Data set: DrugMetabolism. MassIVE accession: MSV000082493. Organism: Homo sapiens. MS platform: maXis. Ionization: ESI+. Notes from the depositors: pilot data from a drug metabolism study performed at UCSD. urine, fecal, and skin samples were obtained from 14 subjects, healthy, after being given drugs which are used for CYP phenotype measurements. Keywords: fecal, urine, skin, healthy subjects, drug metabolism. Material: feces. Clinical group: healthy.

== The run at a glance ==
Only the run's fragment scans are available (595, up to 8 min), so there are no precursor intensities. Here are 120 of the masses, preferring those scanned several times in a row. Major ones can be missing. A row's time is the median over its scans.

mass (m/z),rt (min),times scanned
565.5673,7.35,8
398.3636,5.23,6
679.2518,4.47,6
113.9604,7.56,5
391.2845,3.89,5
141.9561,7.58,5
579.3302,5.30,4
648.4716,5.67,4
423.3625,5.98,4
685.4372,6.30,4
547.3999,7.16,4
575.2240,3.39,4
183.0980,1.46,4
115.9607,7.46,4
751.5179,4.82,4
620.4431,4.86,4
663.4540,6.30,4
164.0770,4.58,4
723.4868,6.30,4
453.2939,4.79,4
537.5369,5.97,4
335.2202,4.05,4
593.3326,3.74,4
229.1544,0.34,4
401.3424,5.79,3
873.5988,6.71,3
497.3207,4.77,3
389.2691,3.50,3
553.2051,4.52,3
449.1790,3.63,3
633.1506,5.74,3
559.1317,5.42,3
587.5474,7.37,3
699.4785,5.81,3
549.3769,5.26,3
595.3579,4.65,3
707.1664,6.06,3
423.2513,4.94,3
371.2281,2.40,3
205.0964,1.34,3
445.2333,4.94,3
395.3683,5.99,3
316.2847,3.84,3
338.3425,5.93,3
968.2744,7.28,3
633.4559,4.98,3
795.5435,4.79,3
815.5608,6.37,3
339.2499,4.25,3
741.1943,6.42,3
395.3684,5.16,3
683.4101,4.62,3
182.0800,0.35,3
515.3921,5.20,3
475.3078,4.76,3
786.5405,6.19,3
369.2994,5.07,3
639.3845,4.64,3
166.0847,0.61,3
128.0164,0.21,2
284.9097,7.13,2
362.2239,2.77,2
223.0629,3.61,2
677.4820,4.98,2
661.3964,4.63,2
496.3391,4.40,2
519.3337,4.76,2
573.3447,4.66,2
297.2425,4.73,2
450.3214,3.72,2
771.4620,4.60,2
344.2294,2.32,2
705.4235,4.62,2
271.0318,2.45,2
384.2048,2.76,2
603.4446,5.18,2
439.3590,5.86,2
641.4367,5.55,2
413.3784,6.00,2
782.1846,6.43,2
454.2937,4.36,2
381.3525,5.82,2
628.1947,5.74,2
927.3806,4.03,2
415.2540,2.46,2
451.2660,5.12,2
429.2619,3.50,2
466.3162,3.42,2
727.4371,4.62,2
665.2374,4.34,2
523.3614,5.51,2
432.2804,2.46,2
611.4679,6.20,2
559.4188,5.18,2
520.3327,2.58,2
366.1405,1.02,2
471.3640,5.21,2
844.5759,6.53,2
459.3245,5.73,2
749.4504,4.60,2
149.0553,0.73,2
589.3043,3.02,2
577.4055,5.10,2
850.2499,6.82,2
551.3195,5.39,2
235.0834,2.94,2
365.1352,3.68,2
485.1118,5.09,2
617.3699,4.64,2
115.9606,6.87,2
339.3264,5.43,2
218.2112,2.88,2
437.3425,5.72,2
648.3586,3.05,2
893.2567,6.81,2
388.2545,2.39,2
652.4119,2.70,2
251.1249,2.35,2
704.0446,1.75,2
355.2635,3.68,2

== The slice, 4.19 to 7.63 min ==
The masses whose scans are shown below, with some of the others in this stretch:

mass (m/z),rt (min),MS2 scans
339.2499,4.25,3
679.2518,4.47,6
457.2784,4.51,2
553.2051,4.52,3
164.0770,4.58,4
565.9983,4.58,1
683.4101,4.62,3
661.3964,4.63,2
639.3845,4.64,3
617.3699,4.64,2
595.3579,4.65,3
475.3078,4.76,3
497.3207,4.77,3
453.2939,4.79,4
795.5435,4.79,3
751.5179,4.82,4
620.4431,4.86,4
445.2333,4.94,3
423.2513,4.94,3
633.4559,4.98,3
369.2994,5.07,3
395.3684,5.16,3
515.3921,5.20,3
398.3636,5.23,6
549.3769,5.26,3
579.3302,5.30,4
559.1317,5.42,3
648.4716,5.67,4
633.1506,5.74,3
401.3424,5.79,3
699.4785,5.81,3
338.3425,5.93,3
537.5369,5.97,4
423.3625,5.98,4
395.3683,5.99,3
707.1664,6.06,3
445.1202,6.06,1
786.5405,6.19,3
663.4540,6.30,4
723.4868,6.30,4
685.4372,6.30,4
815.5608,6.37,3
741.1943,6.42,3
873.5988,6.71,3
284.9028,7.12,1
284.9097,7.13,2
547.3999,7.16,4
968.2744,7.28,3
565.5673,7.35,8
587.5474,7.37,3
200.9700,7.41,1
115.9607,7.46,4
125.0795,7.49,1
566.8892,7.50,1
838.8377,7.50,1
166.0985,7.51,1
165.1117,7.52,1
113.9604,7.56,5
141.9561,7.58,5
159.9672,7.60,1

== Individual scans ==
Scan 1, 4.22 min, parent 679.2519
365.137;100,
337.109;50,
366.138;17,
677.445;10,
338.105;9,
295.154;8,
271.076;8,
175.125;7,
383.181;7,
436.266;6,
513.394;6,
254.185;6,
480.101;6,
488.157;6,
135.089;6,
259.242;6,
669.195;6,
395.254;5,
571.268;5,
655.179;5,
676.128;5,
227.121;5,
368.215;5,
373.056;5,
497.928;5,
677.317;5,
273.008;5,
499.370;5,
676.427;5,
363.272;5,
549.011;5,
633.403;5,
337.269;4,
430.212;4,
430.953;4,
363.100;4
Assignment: Ion formula probably C38H40NaO10+. Another ion of the same compound would help confirm this. (p = 0.53).
Peak formulas, by exact mass: 259.242 = C19H31+; 295.154 = C16H23O5+; 373.056 = C18H13O9+

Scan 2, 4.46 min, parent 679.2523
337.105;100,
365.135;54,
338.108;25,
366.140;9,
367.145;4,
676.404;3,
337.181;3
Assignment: Ion formula probably C38H40NaO10+. Another ion of the same compound would help confirm this. (p = 0.54)

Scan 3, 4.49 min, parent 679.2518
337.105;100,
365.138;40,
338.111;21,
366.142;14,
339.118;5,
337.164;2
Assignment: Ion formula probably C38H40NaO10+. Another ion of the same compound would help confirm this. (p = 0.61)

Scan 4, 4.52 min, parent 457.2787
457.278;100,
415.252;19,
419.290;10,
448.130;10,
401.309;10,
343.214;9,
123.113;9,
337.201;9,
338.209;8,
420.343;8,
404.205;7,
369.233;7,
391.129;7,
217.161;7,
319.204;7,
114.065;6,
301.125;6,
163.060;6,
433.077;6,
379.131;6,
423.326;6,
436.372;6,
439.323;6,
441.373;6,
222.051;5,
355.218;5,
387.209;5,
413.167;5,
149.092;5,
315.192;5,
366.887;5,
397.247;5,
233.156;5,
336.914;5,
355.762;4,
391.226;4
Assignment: Ion formula probably C22H42NaO8+. Another ion of the same compound would help confirm this.

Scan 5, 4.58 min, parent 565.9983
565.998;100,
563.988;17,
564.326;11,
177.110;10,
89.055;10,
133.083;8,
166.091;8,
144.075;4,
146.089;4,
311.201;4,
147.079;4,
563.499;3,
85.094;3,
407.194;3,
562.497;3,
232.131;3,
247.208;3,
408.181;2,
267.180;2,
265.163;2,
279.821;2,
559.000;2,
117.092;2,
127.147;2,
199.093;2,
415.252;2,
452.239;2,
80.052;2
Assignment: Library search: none. No formula scored well. Small ions: 144.075 C5H10N3O2+, 127.147 C9H19+, 117.092 C6H13O2+.

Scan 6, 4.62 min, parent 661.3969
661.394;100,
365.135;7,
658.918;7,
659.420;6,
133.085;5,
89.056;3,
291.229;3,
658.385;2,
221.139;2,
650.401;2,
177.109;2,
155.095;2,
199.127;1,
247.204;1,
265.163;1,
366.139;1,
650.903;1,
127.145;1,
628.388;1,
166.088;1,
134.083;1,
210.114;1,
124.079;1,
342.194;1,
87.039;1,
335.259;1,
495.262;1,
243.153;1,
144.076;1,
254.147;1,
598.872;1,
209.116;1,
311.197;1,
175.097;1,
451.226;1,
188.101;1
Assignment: Ion formula probably C30H61O15+.

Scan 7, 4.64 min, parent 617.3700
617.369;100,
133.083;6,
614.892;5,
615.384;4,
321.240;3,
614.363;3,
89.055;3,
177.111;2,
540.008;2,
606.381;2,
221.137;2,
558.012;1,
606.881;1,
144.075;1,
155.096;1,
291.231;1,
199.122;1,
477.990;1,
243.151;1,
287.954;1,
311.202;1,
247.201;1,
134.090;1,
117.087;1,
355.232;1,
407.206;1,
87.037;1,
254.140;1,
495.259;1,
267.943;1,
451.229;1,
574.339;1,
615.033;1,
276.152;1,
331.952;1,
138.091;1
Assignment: Ion formula probably C28H57O14+. This scan alone may not settle the call.

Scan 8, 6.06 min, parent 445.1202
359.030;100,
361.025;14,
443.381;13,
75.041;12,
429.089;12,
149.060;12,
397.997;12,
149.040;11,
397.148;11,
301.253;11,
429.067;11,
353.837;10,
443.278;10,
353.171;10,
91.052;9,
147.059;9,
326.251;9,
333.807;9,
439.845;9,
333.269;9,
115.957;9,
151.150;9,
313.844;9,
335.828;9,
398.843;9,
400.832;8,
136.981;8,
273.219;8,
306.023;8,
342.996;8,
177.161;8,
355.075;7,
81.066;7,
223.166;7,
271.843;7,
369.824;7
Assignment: Likely siloxane background ion. This scan alone may not settle the call. (p = 0.93)

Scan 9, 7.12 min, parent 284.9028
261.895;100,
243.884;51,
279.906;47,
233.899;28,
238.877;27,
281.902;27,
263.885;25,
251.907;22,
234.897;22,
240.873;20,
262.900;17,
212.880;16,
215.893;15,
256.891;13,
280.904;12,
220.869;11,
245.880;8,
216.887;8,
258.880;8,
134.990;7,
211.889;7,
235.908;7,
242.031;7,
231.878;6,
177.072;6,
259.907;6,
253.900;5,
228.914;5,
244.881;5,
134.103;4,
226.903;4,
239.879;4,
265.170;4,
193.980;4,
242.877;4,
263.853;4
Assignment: Likely inorganic or metal-containing ion. (p = 0.80)

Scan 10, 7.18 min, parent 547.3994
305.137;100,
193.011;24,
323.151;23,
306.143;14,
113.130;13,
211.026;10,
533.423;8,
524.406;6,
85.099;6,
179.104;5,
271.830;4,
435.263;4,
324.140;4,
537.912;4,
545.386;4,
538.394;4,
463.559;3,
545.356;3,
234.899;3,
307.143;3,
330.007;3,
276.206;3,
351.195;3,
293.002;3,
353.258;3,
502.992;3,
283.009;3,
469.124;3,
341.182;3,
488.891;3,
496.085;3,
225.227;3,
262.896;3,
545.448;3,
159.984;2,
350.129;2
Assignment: Likely formula C33H54O6 ([M+H]+, ion C33H55O6+). This scan alone may not settle the call. (p = 0.91).
Candidates for C33H54O6 [M+H]+, with the chance of each: Tris(2-ethylhexyl)trimellitate, CCCCC(CC)COC(=O)c1ccc(C(=O)OCC(CC)CCCC)c(C(=O)OCC(CC)CCCC)c1: 0.20; trioctyl benzene-1,2,4-tricarboxylate, CCCCCCCCOC(=O)c1ccc(C(=O)OCCCCCCCC)c(C(=O)OCCCCCCCC)c1: 0.17; CCCCCC(C)COC(=O)c1ccc(C(=O)OCCC(C)CCCC)c(C(=O)OCCCCC(C)CC)c1: 0.03; trioctan-2-yl benzene-1,2,4-tricarboxylate, CCCCCCC(C)OC(=O)c1ccc(C(=O)OC(C)CCCCCC)c(C(=O)OC(C)CCCCCC)c1: 0.03; not listed: 0.57
Peak formulas, by exact mass: 193.011 = C9H5O5+; 305.137 = C17H21O5+; 323.151 = C17H23O6+

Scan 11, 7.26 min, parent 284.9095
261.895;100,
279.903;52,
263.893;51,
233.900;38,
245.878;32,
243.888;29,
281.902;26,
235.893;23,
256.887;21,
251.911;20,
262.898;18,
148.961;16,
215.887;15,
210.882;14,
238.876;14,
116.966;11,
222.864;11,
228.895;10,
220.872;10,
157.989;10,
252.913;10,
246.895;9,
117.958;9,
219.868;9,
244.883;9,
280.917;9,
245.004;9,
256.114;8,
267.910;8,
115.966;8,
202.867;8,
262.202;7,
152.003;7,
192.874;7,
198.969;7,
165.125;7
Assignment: Likely inorganic or metal-containing ion. (p = 0.80)

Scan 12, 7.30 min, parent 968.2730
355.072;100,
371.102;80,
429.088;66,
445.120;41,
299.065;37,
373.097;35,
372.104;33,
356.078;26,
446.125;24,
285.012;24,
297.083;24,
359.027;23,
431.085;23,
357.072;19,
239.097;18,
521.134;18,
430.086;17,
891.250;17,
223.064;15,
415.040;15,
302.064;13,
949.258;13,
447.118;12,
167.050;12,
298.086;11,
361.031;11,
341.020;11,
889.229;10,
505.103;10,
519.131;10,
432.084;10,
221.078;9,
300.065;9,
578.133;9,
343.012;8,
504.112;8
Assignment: Likely siloxane background ion. This scan alone may not settle the call. (p = 0.93)

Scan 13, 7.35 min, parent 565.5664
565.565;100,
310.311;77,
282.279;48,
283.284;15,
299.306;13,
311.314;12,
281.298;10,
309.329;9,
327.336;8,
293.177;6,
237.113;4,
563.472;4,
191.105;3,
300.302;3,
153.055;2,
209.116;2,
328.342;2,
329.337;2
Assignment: [M+H]+ of C36H72N2O2; probably N-[2-(hexadecanoylamino)ethyl]octadecanamide, CCCCCCCCCCCCCCCCCC(=O)NCCNC(=O)CCCCCCCCCCCCCCC or a near isomer. (p = 0.72).
Peak formulas, by exact mass: 282.279 = C18H36NO+; 299.306 = C18H39N2O+; 310.311 = C20H40NO+; 327.336 = C20H43N2O+; 565.565 = C36H73N2O2+ (precursor)

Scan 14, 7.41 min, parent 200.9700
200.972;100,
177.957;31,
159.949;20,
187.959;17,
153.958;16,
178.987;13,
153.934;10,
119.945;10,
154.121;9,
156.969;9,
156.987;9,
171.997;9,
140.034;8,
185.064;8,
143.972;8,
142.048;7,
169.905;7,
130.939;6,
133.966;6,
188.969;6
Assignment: Likely inorganic or metal-containing ion. This scan alone may not settle the call. (p = 0.73)

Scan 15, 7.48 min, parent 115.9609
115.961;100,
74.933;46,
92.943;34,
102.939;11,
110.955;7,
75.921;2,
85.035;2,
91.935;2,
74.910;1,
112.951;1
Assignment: Likely inorganic or metal-containing ion. (p = 0.80)

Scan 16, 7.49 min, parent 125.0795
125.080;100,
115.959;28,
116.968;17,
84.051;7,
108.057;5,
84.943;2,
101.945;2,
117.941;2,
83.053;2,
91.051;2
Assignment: Likely inorganic or metal-containing ion. (p = 0.80)

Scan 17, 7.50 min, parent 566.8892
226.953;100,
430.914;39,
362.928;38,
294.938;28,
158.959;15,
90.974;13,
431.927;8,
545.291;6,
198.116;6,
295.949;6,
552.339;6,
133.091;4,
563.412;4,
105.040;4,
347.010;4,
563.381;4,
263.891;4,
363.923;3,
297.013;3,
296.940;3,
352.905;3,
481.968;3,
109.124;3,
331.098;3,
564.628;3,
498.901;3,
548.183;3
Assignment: Likely salt cluster ion. (p = 0.80)

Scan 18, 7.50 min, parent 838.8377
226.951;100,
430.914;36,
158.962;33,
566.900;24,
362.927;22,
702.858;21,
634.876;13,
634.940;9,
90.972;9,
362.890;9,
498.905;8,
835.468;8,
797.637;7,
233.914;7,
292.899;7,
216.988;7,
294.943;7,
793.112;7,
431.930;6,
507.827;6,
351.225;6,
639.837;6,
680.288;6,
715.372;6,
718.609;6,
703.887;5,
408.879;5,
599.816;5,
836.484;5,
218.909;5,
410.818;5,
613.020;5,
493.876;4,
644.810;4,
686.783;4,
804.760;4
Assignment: Likely salt cluster ion. This scan alone may not settle the call. (p = 0.74)

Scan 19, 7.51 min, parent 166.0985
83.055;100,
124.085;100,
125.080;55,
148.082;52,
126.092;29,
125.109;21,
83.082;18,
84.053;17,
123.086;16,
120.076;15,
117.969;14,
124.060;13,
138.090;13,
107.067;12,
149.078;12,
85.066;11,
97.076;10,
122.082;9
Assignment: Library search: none. No formula scored well. Small ions: 97.076 C5H9N2+, 85.066 C5H9O+.

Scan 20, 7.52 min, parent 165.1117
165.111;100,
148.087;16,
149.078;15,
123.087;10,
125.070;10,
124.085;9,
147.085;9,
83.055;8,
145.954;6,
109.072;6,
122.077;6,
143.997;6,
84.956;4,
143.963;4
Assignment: Ion formula probably C8H13N4+. This scan alone may not settle the call.

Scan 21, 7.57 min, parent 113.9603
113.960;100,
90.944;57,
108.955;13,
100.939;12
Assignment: Likely inorganic or metal-containing ion. (p = 0.80)

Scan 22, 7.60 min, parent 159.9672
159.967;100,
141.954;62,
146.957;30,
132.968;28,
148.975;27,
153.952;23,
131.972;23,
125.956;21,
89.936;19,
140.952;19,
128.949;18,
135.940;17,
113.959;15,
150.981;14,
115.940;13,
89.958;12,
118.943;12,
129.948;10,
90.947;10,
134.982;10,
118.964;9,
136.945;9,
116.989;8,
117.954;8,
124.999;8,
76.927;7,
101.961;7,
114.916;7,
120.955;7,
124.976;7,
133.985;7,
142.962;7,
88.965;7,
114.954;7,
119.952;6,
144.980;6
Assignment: Likely inorganic or metal-containing ion. This scan alone may not settle the call. (p = 0.73)

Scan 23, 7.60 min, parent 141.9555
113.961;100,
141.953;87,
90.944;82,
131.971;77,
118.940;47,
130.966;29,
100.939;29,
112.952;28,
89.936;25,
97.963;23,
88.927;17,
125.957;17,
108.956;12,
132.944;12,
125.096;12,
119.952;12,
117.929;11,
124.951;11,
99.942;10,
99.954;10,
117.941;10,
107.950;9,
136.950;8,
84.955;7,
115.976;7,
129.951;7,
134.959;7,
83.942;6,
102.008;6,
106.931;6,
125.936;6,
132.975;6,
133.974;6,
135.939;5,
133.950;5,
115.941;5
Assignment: Likely inorganic or metal-containing ion. (p = 0.80)

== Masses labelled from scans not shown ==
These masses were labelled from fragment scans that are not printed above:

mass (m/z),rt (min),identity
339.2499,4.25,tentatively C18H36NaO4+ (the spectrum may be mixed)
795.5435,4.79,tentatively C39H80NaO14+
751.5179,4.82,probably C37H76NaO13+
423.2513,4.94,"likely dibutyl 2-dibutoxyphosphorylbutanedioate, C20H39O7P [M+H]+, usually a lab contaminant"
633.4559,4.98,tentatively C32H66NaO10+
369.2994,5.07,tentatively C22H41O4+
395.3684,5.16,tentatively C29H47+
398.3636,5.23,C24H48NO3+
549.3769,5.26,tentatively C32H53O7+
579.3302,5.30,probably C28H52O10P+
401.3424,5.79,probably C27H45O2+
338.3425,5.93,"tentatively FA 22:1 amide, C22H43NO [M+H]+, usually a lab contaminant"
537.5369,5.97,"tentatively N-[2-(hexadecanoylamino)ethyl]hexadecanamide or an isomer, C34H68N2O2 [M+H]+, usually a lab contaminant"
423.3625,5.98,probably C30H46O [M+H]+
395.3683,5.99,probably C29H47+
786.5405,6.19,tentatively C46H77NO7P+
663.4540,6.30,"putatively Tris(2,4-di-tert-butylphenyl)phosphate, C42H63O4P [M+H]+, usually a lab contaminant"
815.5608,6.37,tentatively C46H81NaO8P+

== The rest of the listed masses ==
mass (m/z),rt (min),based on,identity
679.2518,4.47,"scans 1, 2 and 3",tentatively C38H40NaO10+
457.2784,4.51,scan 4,tentatively C22H42NaO8+
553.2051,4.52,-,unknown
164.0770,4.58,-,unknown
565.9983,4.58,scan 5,unknown
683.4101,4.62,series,"probably a PEG-type polymer or detergent, one of a series 44.026 Da apart in neutral mass"
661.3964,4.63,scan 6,"tentatively C30H61O15+, in a PEG-type series, so probably a contaminant"
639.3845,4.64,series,"probably a PEG-type polymer or detergent, one of a series 44.026 Da apart in neutral mass"
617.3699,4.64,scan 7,"tentatively C28H57O14+, in a PEG-type series, so probably a contaminant"
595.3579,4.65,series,"probably a PEG-type polymer or detergent, one of a series 44.026 Da apart in neutral mass"
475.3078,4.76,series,"probably a PEG-type polymer or detergent, one of a series 44.026 Da apart in neutral mass"
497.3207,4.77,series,"probably a PEG-type polymer or detergent, one of a series 44.026 Da apart in neutral mass"
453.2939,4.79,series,"probably a PEG-type polymer or detergent, one of a series 44.026 Da apart in neutral mass"
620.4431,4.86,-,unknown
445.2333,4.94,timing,"probably [M+Na]+ of the molecule that gives 423.2513 (likely dibutyl 2-dibutoxyphosphorylbutanedioate), usually a lab contaminant"
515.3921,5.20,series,"probably a PEG-type polymer or detergent, one of a series 44.026 Da apart in neutral mass"
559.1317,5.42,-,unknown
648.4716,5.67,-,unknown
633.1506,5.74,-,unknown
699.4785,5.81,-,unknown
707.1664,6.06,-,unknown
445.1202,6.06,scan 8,probably a siloxane background ion
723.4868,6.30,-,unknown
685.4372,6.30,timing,"probably [M+Na]+ of the molecule that gives 663.4540 (putatively Tris(2,4-di-tert-butylphenyl)phosphate), usually a lab contaminant"
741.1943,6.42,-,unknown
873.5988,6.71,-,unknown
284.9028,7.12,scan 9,probably an inorganic or metal-containing ion
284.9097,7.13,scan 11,probably an inorganic or metal-containing ion
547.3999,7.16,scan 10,probably C33H54O6 [M+H]+
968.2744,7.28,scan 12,probably a siloxane background ion
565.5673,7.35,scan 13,"likely N-[2-(hexadecanoylamino)ethyl]octadecanamide or an isomer, C36H72N2O2 [M+H]+, usually a lab contaminant"
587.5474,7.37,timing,"probably [M+Na]+ of the molecule that gives 565.5673 (likely N-[2-(hexadecanoylamino)ethyl]octadecanamide or an isomer), usually a lab contaminant"
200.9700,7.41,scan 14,probably an inorganic or metal-containing ion
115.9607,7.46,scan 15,probably an inorganic or metal-containing ion
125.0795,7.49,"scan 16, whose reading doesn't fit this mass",unknown
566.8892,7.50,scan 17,probably a salt cluster ion
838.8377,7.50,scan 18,probably a salt cluster ion
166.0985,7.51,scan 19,unknown
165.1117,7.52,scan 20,tentatively C8H13N4+
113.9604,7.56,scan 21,probably an inorganic or metal-containing ion
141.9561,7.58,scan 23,probably an inorganic or metal-containing ion
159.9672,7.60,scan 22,probably an inorganic or metal-containing ion

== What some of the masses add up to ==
- At 4.94 min, 2 masses probably come from one molecule, likely dibutyl 2-dibutoxyphosphorylbutanedioate (C20H39O7P), usually a lab contaminant: 423.2513 [M+H]+ and 445.2333 [M+Na]+.
- At 6.30 min, 2 masses probably come from one molecule, putatively Tris(2,4-di-tert-butylphenyl)phosphate (C42H63O4P), usually a lab contaminant: 663.4540 [M+H]+ and 685.4372 [M+Na]+.
- At 7.35 min, 2 masses probably come from one molecule, likely N-[2-(hexadecanoylamino)ethyl]octadecanamide or an isomer (C36H72N2O2), usually a lab contaminant: 565.5673 [M+H]+ and 587.5474 [M+Na]+.